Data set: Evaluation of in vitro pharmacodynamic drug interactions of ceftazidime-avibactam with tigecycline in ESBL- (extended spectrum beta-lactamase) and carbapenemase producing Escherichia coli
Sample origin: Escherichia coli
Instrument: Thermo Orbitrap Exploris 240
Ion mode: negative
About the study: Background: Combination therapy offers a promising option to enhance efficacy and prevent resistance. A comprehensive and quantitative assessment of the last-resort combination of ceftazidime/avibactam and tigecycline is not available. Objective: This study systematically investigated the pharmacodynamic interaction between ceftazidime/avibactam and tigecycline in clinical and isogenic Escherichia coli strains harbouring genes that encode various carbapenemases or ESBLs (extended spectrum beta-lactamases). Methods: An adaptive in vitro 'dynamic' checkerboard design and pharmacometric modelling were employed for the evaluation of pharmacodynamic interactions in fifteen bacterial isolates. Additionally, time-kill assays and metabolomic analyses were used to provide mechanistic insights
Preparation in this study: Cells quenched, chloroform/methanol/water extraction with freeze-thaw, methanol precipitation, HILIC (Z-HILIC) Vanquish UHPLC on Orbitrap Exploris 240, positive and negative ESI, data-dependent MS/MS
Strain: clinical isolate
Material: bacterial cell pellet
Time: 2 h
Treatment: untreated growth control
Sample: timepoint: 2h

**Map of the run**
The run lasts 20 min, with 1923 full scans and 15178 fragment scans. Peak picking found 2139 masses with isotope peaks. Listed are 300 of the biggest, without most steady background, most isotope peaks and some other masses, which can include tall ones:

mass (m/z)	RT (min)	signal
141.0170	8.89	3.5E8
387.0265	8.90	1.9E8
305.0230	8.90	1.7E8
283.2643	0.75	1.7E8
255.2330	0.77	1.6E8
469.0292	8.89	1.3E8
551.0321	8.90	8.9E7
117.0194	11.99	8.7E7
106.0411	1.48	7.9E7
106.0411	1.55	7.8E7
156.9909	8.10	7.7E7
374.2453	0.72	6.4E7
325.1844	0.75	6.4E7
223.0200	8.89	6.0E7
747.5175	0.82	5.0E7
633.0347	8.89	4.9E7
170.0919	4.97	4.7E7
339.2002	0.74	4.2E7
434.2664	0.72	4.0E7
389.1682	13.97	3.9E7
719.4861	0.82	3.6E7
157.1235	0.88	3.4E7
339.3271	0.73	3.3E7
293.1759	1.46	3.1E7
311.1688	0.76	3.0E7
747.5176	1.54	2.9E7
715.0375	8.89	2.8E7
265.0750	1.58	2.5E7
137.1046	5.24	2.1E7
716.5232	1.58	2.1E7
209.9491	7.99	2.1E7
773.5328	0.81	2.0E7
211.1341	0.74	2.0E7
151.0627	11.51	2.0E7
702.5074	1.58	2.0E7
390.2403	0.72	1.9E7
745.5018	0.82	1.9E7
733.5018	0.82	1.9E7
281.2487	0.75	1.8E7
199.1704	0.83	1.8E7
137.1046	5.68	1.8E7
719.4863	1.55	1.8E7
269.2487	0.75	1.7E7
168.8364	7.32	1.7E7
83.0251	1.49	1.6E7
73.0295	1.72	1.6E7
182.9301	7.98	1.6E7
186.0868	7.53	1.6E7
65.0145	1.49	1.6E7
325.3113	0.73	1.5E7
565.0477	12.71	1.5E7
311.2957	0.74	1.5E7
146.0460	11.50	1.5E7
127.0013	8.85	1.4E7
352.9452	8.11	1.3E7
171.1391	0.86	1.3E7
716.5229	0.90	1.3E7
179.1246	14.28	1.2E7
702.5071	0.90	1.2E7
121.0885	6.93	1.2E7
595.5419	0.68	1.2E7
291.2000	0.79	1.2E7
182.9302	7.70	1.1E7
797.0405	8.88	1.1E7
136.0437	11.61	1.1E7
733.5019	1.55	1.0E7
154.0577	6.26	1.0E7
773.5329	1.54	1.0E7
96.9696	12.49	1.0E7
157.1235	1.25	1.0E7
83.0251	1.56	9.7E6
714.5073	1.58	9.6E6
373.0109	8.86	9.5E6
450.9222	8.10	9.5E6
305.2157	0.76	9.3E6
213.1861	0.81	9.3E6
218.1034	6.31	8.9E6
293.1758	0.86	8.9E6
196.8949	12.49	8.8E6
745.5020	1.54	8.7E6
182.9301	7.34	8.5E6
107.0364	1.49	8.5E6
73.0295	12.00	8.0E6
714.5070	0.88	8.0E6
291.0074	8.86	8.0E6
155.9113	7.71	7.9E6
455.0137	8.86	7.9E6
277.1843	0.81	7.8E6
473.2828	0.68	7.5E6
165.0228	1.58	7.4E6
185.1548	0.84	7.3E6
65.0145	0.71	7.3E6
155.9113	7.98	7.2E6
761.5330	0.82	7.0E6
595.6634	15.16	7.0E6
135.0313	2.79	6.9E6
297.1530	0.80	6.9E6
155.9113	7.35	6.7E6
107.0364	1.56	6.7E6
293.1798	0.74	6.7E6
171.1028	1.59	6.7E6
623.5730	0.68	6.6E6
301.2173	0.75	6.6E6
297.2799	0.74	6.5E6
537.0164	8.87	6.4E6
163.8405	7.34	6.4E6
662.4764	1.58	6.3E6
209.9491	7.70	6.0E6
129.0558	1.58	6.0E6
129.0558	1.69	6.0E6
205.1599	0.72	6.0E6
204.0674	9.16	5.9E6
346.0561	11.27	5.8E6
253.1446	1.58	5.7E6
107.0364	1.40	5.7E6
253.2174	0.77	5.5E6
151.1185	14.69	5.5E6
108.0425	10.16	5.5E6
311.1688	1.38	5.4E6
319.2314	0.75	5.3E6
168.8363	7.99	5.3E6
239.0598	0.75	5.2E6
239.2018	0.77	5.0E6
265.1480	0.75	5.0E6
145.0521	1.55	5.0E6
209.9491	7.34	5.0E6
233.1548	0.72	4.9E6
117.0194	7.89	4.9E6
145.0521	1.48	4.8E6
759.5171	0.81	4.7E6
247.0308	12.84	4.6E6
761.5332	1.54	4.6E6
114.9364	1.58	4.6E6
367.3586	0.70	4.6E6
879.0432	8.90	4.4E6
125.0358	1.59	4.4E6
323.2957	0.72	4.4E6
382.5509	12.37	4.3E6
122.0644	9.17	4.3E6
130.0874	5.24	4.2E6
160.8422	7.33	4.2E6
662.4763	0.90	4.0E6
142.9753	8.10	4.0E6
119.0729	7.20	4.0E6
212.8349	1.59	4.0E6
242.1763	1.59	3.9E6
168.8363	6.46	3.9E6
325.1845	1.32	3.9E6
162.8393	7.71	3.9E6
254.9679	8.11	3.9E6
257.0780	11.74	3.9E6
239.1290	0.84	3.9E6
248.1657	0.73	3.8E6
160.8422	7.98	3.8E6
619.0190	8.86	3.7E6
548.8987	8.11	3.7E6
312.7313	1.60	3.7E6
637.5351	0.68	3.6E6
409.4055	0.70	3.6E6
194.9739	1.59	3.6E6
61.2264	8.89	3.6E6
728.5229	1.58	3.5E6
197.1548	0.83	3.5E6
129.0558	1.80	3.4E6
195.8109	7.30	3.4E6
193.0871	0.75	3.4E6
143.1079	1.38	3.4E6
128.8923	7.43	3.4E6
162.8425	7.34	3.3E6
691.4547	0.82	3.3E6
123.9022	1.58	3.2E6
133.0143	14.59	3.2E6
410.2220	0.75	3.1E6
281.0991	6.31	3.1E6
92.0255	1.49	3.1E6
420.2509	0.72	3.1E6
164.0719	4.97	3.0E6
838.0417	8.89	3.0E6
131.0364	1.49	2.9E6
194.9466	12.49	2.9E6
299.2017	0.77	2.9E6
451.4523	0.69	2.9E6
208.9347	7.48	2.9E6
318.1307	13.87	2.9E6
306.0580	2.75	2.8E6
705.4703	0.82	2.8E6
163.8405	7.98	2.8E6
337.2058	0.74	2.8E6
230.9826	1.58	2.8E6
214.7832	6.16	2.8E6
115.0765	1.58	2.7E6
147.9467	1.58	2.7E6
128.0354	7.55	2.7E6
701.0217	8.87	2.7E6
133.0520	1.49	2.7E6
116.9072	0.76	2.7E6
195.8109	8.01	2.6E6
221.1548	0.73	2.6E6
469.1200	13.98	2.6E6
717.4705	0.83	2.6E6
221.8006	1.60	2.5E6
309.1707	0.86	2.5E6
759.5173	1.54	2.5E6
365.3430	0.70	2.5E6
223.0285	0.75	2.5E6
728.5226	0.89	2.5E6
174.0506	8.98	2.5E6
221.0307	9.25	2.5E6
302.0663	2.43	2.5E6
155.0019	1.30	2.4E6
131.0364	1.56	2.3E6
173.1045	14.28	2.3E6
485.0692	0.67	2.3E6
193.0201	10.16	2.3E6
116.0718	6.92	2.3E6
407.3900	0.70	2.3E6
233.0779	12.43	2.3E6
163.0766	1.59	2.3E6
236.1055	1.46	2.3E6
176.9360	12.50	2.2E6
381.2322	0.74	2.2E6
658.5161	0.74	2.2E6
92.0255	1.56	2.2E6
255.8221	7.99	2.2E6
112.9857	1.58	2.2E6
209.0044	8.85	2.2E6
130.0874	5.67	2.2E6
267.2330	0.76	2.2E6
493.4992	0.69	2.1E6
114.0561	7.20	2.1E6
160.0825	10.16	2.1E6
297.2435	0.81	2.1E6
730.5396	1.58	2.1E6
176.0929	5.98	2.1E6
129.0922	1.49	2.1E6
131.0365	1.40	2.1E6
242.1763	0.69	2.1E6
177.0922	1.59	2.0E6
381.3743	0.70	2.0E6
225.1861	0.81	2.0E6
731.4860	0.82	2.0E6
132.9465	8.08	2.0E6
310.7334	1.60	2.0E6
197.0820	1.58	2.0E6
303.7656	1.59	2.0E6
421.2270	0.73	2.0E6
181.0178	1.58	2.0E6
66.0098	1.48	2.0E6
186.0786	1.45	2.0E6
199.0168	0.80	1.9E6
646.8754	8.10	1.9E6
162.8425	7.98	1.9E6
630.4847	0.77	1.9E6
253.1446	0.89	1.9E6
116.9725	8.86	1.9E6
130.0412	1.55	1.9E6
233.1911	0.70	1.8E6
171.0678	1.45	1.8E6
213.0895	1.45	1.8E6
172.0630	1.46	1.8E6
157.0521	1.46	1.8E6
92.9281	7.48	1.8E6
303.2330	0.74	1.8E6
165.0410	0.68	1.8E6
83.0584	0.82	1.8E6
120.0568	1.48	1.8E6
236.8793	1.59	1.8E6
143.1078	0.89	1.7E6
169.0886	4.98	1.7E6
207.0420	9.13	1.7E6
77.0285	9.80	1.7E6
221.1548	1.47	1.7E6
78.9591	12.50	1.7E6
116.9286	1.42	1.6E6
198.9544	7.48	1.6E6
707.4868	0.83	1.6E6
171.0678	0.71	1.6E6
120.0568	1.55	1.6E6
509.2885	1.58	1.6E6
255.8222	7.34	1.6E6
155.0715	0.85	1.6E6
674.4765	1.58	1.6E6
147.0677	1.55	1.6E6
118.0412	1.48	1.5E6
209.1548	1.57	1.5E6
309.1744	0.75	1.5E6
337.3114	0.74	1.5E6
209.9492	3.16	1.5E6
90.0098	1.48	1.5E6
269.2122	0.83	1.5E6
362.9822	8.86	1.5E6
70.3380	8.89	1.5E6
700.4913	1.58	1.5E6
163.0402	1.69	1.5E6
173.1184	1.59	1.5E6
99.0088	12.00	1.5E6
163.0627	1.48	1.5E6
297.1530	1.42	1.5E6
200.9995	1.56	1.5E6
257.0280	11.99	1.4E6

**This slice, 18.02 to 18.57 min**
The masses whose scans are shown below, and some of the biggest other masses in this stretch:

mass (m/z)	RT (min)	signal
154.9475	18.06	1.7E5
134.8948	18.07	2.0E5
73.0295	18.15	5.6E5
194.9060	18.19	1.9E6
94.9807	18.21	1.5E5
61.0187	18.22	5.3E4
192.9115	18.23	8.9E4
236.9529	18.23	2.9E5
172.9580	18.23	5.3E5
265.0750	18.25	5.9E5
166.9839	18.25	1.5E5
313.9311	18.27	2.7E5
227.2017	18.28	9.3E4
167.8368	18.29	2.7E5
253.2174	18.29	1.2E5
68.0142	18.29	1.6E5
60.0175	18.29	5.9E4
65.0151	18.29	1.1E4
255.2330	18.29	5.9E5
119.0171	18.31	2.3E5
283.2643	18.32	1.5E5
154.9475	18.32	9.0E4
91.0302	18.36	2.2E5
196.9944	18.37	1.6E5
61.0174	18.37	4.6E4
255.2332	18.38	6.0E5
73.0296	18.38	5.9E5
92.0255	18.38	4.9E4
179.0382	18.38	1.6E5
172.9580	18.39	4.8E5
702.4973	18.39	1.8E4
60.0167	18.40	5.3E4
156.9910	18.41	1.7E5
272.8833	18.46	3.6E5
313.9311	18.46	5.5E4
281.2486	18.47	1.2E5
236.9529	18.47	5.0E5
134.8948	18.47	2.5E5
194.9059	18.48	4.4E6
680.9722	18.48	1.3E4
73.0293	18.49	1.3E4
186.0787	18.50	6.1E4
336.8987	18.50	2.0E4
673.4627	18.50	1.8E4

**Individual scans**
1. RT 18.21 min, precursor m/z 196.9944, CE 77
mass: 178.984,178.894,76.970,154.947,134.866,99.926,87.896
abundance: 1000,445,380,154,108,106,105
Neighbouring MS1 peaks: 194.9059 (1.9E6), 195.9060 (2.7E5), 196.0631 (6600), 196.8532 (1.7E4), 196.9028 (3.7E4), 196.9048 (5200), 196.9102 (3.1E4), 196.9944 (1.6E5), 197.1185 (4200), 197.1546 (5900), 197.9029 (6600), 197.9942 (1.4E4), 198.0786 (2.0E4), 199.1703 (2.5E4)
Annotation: Reads as inorganic or metal-containing ion. (p = 0.80)

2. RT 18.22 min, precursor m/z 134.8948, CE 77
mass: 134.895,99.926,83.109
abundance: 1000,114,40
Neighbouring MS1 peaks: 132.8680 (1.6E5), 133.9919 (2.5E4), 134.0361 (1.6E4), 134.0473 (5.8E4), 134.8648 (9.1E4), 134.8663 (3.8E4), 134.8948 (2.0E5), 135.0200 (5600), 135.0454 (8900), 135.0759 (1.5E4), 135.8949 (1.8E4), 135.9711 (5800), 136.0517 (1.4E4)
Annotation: Reads as inorganic or metal-containing ion. A better scan would help confirm this. (p = 0.78)

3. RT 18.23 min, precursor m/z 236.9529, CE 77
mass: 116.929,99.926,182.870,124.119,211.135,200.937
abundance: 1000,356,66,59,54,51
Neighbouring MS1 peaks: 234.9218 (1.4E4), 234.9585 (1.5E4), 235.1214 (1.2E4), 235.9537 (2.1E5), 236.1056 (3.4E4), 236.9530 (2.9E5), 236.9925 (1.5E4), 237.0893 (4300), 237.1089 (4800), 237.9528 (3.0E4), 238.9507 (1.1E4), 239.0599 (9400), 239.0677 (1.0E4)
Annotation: Reads as inorganic or metal-containing ion. (p = 0.80)

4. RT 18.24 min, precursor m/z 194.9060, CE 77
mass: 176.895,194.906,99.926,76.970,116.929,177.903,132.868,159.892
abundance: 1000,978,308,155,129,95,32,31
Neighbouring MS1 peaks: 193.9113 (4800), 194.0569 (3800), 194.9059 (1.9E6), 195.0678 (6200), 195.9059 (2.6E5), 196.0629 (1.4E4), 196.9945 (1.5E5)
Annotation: Reads as inorganic or metal-containing ion. (p = 0.80)

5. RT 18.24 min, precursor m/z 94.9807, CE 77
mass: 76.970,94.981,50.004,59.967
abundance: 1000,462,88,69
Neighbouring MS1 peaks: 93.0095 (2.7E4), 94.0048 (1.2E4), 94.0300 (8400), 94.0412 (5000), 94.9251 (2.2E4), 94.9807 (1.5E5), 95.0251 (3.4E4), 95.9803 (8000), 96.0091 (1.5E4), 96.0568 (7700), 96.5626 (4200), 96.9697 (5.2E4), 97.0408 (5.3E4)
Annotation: Reads as inorganic or metal-containing ion. (p = 0.80)

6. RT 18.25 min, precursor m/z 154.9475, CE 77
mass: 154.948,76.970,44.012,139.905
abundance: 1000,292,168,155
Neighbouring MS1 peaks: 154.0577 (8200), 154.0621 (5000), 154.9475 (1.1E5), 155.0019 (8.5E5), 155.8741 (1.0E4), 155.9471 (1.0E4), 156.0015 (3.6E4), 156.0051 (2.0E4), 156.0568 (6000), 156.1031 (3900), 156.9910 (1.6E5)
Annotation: Tentative composition C2H3O4S2-. A better scan would help confirm this. The spectrum may be mixed.

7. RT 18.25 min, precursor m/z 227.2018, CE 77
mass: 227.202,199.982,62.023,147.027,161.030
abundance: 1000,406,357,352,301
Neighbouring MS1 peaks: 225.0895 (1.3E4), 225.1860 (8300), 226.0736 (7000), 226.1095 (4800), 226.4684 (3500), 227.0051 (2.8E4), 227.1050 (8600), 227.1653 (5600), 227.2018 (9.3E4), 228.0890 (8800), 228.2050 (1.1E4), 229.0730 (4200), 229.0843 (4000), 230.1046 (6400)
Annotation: Ion formula C14H27O2-; adduct and structure open. Much of the strong signal is not assigned to this ion.

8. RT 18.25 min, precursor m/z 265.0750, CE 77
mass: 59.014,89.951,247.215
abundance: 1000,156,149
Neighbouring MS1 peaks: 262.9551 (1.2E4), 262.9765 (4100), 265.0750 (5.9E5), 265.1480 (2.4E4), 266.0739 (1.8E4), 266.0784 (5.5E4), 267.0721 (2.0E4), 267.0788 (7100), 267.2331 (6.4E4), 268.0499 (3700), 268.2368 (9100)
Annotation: Tentative composition C10H17O6S-. (p = 0.62).
Peaks: m/z 59.014 C2H3O2-

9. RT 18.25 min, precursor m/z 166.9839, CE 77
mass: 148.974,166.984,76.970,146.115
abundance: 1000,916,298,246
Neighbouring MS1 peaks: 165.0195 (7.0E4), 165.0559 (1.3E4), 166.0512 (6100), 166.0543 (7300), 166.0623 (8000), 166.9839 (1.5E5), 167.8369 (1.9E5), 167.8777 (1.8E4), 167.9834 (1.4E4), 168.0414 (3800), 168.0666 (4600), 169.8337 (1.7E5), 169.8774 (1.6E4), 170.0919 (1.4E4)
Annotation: Tentative composition C4H7O3S2-. A better scan would help confirm this. (p = 0.87).
Peaks: m/z 76.970 CHO2S- loss of C3H6OS; m/z 148.974 C4H5O2S2- loss of H2O; m/z 166.984 C4H7O3S2- (precursor)
Ranked candidates for C4H8O3S2 [M-H]-: 2,3-bis(sulfanyl)oxolane-2,4-diol, OC1COC(O)(S)C1S, p=0.05; CSS(=O)(=O)C=CCO (in silico), p=0.04; 2-hydroxy-2-(2-sulfanylethylsulfanyl)acetic acid, O=C(O)C(O)SCCS, p=0.03; something else, p=0.88

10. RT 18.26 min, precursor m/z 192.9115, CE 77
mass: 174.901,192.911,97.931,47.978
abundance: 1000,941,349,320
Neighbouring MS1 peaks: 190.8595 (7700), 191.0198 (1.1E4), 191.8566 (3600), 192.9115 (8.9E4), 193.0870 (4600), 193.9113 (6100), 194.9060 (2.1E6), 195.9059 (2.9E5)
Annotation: Reads as inorganic or metal-containing ion. (p = 0.80)

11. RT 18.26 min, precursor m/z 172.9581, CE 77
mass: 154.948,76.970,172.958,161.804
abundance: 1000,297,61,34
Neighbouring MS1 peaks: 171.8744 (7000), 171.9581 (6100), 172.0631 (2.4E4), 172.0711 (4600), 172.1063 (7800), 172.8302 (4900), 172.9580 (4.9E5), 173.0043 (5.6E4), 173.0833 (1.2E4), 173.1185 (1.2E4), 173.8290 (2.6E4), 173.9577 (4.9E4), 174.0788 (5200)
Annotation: Tentative composition C2H5O5S2-. A better scan would help confirm this. (p = 0.77).
Peaks: m/z 76.970 CHO2S- loss of CH4O3S; m/z 154.948 C2H3O4S2- loss of H2O; m/z 172.958 C2H5O5S2- (precursor)

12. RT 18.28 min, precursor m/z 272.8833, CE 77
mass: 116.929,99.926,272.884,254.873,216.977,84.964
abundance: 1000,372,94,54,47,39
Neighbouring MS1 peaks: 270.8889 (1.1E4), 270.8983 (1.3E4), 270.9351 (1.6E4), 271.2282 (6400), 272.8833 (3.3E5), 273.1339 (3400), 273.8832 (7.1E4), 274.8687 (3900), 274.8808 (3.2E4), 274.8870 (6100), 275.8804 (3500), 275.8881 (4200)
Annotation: Reads as inorganic or metal-containing ion. A better scan would help confirm this. (p = 0.78)

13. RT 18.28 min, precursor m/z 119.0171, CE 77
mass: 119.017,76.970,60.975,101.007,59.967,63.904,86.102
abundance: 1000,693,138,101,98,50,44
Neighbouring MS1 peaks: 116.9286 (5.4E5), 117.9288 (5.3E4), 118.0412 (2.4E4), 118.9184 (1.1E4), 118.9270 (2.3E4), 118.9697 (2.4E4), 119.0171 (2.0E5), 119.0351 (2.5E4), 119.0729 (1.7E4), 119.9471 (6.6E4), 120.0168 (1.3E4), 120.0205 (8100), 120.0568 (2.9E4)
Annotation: Tentative composition C4H7O2S-. (p = 0.51). Class: Sulfonyls.
Peaks: m/z 60.975 CHOS- loss of C3H6O; m/z 76.970 CHO2S- loss of C3H6; m/z 101.007 C4H5OS- loss of H2O; m/z 119.017 C4H7O2S- (precursor)

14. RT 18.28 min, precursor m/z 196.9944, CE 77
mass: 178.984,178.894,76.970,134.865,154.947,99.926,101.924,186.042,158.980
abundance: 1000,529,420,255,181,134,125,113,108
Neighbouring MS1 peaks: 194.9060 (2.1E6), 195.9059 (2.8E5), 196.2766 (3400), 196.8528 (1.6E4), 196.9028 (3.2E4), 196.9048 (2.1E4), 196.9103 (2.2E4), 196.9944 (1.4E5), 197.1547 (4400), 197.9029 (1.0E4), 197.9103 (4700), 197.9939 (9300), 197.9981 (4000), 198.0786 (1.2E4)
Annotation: Reads as inorganic or metal-containing ion. (p = 0.80)

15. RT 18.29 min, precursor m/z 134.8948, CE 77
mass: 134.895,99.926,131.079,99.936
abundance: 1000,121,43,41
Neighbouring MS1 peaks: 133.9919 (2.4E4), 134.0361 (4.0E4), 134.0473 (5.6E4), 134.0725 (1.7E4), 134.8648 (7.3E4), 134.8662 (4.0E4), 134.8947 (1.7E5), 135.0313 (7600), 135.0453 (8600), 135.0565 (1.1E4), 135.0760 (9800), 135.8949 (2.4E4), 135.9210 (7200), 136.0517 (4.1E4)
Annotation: Reads as inorganic or metal-containing ion. A better scan would help confirm this. (p = 0.78) The spectrum may be mixed.

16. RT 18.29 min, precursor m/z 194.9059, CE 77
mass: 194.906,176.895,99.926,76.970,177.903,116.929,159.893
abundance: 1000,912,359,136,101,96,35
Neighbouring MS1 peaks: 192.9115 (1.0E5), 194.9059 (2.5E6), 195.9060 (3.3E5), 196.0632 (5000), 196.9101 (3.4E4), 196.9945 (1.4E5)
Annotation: Reads as inorganic or metal-containing ion. (p = 0.80)

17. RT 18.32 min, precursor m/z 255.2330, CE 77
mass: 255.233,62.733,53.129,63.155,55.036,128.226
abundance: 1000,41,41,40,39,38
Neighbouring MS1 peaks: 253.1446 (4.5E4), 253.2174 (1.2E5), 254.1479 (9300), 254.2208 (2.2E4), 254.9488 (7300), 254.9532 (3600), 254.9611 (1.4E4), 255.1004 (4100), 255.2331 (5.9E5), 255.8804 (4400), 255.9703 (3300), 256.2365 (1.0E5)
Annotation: Ion formula C16H31O2-; adduct and structure open. A better scan would help confirm this.

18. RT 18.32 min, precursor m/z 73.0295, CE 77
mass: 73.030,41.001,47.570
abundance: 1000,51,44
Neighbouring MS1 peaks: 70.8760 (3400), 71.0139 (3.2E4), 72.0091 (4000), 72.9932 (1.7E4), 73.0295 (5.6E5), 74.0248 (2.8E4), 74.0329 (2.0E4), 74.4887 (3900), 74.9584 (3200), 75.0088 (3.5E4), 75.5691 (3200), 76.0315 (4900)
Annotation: Ion formula C3H5O2-; adduct and structure open. A better scan would help confirm this.

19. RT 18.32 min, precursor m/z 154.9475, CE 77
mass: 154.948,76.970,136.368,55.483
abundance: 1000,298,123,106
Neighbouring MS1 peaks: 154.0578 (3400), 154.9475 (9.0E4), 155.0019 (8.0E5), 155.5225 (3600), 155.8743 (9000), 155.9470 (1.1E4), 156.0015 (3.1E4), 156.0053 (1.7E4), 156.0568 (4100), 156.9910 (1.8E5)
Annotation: Tentative composition C2H3O4S2-. A better scan would help confirm this. (p = 0.77) The spectrum may be mixed.
Peaks: m/z 76.970 CHO2S- loss of CH2O2S; m/z 154.948 C2H3O4S2- (precursor)

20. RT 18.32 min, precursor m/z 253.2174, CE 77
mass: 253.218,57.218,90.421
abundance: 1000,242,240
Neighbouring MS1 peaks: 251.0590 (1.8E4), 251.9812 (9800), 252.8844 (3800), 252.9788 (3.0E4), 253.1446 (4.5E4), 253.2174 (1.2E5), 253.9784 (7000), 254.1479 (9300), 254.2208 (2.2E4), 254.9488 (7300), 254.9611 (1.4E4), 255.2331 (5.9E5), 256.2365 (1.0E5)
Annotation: Tentative composition C16H29O2-. A better scan would help confirm this.

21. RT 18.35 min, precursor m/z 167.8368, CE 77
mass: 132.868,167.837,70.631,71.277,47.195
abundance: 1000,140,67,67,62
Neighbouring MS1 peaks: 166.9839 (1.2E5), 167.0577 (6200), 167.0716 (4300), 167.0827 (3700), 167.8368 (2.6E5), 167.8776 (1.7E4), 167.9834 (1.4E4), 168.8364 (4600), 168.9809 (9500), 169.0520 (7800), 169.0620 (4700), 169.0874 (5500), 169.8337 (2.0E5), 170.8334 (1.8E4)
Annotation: Reads as inorganic or metal-containing ion. A better scan would help confirm this. (p = 0.77)

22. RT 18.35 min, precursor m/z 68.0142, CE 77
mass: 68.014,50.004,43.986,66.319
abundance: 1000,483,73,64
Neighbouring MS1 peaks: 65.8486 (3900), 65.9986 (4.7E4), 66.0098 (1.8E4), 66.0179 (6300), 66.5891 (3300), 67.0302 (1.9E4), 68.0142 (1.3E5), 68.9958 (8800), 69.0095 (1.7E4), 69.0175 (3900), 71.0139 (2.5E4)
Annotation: Likely formula C3H3NO ([M-H]-, ion C3H2NO-). (p = 0.96).
Peaks: m/z 50.004 C3N- loss of H2O; m/z 68.014 C3H2NO- (precursor)
Ranked candidates for C3H3NO [M-H]-: 2-aminocycloprop-2-en-1-one, Nc1cc1=O, p=0.05; Propiolamide, C#CC(N)=O, p=0.04; Acetyl cyanide, CC(=O)C#N, p=0.03; something else, p=0.88

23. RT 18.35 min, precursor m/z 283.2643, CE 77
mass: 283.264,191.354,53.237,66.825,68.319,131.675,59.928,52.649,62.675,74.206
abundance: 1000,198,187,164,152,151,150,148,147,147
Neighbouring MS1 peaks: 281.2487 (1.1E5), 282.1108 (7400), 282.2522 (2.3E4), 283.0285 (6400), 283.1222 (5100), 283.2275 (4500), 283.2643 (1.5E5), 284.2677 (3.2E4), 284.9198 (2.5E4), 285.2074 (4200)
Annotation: Ion formula C18H35O2-; adduct and structure open. A better scan would help confirm this. Much of the strong signal is not assigned to this ion.

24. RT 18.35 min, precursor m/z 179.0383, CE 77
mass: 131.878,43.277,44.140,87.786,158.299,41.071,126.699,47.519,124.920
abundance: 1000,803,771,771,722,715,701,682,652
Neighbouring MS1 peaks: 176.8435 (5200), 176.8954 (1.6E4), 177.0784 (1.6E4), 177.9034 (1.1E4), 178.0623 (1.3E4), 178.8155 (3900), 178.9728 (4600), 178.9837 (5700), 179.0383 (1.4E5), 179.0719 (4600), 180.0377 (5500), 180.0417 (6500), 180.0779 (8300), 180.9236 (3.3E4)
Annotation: Tentative composition C6H11O4S-. A better scan would help confirm this. Much of the strong signal is not assigned to this ion.

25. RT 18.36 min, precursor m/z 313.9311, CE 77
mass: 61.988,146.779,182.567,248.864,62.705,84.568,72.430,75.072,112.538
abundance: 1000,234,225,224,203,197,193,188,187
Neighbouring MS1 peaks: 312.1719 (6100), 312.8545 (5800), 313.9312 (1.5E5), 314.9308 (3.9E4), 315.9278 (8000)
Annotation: Reads as inorganic or metal-containing ion. A better scan would help confirm this. (p = 0.78)

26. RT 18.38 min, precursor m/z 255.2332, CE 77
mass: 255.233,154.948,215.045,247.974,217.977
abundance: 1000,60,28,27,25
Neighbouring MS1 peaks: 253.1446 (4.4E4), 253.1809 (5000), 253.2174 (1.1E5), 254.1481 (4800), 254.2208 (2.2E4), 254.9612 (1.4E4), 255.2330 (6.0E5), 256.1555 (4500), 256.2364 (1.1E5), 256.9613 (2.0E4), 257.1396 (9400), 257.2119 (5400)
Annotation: Tentative composition C16H31O2-.

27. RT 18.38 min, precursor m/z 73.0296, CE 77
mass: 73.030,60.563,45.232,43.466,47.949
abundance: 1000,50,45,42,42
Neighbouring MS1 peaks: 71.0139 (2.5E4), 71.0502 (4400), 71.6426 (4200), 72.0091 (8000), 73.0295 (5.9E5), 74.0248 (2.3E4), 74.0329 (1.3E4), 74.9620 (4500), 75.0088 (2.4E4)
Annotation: Tentative composition C3H5O2-. A better scan would help confirm this.

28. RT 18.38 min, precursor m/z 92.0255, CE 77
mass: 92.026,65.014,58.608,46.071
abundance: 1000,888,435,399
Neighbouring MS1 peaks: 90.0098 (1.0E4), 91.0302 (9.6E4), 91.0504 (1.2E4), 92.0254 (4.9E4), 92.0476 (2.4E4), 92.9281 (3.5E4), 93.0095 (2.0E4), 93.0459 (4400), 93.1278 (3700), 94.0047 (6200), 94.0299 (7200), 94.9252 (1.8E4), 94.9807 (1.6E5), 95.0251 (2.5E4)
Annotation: Likely formula C4H3N3 ([M-H]-, ion C4H2N3-). A better scan would help confirm this. (p = 0.93).
Peaks: m/z 65.014 C3HN2- loss of HCN; m/z 92.026 C4H2N3- (precursor)

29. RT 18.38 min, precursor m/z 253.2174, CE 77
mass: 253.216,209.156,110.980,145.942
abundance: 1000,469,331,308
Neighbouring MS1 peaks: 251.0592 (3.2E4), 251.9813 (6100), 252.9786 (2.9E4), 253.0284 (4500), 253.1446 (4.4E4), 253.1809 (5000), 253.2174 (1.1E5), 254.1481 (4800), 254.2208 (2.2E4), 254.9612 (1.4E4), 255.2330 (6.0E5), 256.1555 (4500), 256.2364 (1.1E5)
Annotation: Likely formula C16H30O2 ([M-H]-, ion C16H29O2-).

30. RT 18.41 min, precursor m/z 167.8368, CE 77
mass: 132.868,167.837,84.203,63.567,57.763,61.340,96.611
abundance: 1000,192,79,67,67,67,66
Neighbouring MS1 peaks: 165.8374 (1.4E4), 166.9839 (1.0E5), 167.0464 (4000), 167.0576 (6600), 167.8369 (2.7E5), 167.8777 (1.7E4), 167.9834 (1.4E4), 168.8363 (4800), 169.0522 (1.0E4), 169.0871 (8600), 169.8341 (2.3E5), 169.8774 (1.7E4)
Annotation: Reads as inorganic or metal-containing ion. A better scan would help confirm this. (p = 0.77)

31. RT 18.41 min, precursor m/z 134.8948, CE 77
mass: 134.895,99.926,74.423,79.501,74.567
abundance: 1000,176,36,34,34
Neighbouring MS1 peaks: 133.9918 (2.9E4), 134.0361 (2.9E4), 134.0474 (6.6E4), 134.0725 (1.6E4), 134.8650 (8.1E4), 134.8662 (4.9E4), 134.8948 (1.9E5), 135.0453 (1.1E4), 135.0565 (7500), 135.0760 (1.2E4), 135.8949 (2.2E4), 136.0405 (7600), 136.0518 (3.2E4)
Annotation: Reads as inorganic or metal-containing ion. A better scan would help confirm this. (p = 0.78)

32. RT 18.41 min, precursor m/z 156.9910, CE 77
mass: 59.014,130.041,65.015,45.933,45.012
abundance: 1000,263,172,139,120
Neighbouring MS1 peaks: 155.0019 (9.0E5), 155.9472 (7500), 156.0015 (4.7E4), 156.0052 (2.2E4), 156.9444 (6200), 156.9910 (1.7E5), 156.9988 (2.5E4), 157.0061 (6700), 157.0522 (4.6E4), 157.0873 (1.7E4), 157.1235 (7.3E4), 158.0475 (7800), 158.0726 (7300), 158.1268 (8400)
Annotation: Neutral losses: H3PO4 to 59.014. The spectrum may be mixed.

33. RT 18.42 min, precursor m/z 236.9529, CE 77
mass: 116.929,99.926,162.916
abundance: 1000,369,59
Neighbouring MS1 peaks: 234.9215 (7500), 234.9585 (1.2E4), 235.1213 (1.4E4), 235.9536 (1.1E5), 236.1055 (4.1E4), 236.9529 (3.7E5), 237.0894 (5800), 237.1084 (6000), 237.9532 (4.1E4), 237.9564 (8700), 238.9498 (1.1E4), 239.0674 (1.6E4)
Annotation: Reads as metal adduct ion. (p = 0.53)

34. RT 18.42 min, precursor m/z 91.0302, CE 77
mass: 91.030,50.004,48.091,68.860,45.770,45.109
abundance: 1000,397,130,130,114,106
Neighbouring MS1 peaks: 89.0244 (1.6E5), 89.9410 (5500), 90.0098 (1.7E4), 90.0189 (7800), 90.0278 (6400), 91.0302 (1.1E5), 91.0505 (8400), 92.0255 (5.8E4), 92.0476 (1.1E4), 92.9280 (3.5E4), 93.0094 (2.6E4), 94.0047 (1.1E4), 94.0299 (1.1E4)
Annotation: Ion formula C5H3N2-; adduct and structure open. A better scan would help confirm this.

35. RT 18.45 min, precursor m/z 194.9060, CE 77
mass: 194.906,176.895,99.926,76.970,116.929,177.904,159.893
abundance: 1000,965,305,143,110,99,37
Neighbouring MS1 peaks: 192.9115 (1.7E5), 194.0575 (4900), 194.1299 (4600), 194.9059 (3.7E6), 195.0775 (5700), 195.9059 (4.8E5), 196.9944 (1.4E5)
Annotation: Reads as inorganic or metal-containing ion. (p = 0.80)

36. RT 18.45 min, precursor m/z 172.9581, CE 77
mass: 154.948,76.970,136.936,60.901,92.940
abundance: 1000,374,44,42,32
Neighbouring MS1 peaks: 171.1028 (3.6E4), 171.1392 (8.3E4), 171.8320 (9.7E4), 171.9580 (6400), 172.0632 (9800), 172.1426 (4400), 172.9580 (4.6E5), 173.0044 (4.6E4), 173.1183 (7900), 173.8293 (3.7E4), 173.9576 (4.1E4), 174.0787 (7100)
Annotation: Tentative composition C2H5O5S2-. A better scan would help confirm this. (p = 0.81).
Peaks: m/z 76.970 CHO2S- loss of CH4O3S; m/z 154.948 C2H3O4S2- loss of H2O

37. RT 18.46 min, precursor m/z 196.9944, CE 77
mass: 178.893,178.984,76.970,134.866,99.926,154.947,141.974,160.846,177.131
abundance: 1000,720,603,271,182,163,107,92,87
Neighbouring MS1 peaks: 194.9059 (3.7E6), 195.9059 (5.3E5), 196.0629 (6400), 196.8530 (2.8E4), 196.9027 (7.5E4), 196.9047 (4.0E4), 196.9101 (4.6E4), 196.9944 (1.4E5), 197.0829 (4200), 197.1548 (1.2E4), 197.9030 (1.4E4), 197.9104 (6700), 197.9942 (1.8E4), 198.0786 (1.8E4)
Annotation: Reads as inorganic or metal-containing ion. (p = 0.80) The spectrum may be mixed.

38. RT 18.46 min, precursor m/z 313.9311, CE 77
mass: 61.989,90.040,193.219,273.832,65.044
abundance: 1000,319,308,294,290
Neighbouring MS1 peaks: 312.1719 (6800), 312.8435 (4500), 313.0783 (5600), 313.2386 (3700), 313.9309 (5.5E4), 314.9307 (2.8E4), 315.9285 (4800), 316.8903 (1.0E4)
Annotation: Reads as inorganic or metal-containing ion. A better scan would help confirm this. (p = 0.78)

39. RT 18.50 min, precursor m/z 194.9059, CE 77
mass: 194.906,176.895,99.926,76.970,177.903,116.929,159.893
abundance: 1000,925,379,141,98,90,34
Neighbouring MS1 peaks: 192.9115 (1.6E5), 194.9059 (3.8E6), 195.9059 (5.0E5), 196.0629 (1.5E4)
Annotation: Reads as inorganic or metal-containing ion. (p = 0.80)

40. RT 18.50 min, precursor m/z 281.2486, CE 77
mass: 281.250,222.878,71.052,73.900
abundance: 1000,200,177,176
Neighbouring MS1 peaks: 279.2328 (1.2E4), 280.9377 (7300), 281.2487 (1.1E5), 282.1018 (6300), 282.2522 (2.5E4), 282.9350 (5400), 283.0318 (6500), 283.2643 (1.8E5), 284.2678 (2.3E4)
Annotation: Tentative composition C18H33O2-.

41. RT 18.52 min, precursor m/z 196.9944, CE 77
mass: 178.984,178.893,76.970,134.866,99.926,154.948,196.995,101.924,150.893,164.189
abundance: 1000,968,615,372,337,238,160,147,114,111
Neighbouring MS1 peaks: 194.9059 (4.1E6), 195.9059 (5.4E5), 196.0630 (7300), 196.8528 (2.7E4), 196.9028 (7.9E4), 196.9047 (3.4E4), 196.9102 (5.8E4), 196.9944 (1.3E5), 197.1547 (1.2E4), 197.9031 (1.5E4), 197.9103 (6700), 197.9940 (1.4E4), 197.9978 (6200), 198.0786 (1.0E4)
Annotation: Reads as inorganic or metal-containing ion. (p = 0.80) The spectrum may be mixed.

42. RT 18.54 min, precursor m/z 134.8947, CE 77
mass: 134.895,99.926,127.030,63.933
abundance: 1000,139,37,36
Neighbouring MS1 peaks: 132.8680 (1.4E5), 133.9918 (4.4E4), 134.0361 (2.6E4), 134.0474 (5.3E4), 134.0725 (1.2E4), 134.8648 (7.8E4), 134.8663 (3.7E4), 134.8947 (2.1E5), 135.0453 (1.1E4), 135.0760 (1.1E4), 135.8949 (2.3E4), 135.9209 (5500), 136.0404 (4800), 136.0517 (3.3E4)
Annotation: Reads as inorganic or metal-containing ion. A better scan would help confirm this. (p = 0.78)

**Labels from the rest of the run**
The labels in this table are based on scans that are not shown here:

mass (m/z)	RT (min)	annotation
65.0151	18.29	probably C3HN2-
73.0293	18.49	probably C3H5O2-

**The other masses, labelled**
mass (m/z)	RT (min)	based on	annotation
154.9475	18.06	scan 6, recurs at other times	tentatively C2H3O4S2- (the spectrum may be mixed) (perhaps background, or a peak's tail)
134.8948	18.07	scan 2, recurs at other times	probably an inorganic or metal-containing ion (perhaps background, or a peak's tail)
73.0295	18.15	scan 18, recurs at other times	probably C3H5O2- (perhaps background, or a peak's tail)
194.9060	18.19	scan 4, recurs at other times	probably an inorganic or metal-containing ion (perhaps background, or a peak's tail)
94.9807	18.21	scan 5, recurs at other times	probably an inorganic or metal-containing ion (perhaps background, or a peak's tail)
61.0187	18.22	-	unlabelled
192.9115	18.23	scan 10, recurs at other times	probably an inorganic or metal-containing ion (perhaps background, or a peak's tail)
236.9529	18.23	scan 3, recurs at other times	probably an inorganic or metal-containing ion (perhaps background, or a peak's tail)
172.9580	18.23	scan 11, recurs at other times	tentatively C2H5O5S2- (perhaps background, or a peak's tail)
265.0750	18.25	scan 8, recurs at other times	tentatively C10H17O6S- (perhaps background, or a peak's tail)
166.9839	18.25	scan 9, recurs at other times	tentatively C4H7O3S2- (perhaps background, or a peak's tail)
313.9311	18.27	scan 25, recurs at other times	probably an inorganic or metal-containing ion (perhaps background, or a peak's tail)
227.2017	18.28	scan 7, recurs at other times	probably C14H27O2- (the spectrum may be mixed) (perhaps background, or a peak's tail)
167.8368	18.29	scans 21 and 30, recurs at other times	probably an inorganic or metal-containing ion (perhaps background, or a peak's tail)
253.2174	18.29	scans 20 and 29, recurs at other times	probably C16H30O2 [M-H]- (perhaps background, or a peak's tail)
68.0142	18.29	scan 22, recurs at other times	probably C3H3NO [M-H]- (perhaps background, or a peak's tail)
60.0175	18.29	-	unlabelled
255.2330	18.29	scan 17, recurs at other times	probably C16H31O2- (perhaps background, or a peak's tail)
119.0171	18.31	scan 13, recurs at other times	tentatively C4H7O2S- (perhaps background, or a peak's tail)
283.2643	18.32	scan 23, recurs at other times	probably C18H35O2- (the spectrum may be mixed) (perhaps background, or a peak's tail)
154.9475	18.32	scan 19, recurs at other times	tentatively C2H3O4S2- (the spectrum may be mixed) (perhaps background, or a peak's tail)
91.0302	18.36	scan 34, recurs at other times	probably C5H3N2- (perhaps background, or a peak's tail)
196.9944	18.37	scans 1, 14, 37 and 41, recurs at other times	probably an inorganic or metal-containing ion (perhaps background, or a peak's tail)
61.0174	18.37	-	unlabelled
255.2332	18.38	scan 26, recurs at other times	tentatively C16H31O2- (perhaps background, or a peak's tail)
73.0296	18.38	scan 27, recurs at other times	tentatively C3H5O2- (perhaps background, or a peak's tail)
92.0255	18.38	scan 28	probably C4H3N3 [M-H]-
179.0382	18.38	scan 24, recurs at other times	tentatively C6H11O4S- (the spectrum may be mixed) (perhaps background, or a peak's tail)
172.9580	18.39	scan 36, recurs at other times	tentatively C2H5O5S2- (perhaps background, or a peak's tail)
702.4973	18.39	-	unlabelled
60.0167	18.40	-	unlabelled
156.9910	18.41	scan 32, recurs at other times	unlabelled (perhaps background, or a peak's tail)
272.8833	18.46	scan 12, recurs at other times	probably an inorganic or metal-containing ion (perhaps background, or a peak's tail)
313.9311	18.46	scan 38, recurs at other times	probably an inorganic or metal-containing ion (perhaps background, or a peak's tail)
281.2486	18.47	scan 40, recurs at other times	tentatively C18H33O2- (perhaps background, or a peak's tail)
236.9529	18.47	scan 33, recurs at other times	probably a metal adduct ion (perhaps background, or a peak's tail)
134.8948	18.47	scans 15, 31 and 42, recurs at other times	probably an inorganic or metal-containing ion (perhaps background, or a peak's tail)
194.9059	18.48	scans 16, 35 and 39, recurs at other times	probably an inorganic or metal-containing ion (perhaps background, or a peak's tail)
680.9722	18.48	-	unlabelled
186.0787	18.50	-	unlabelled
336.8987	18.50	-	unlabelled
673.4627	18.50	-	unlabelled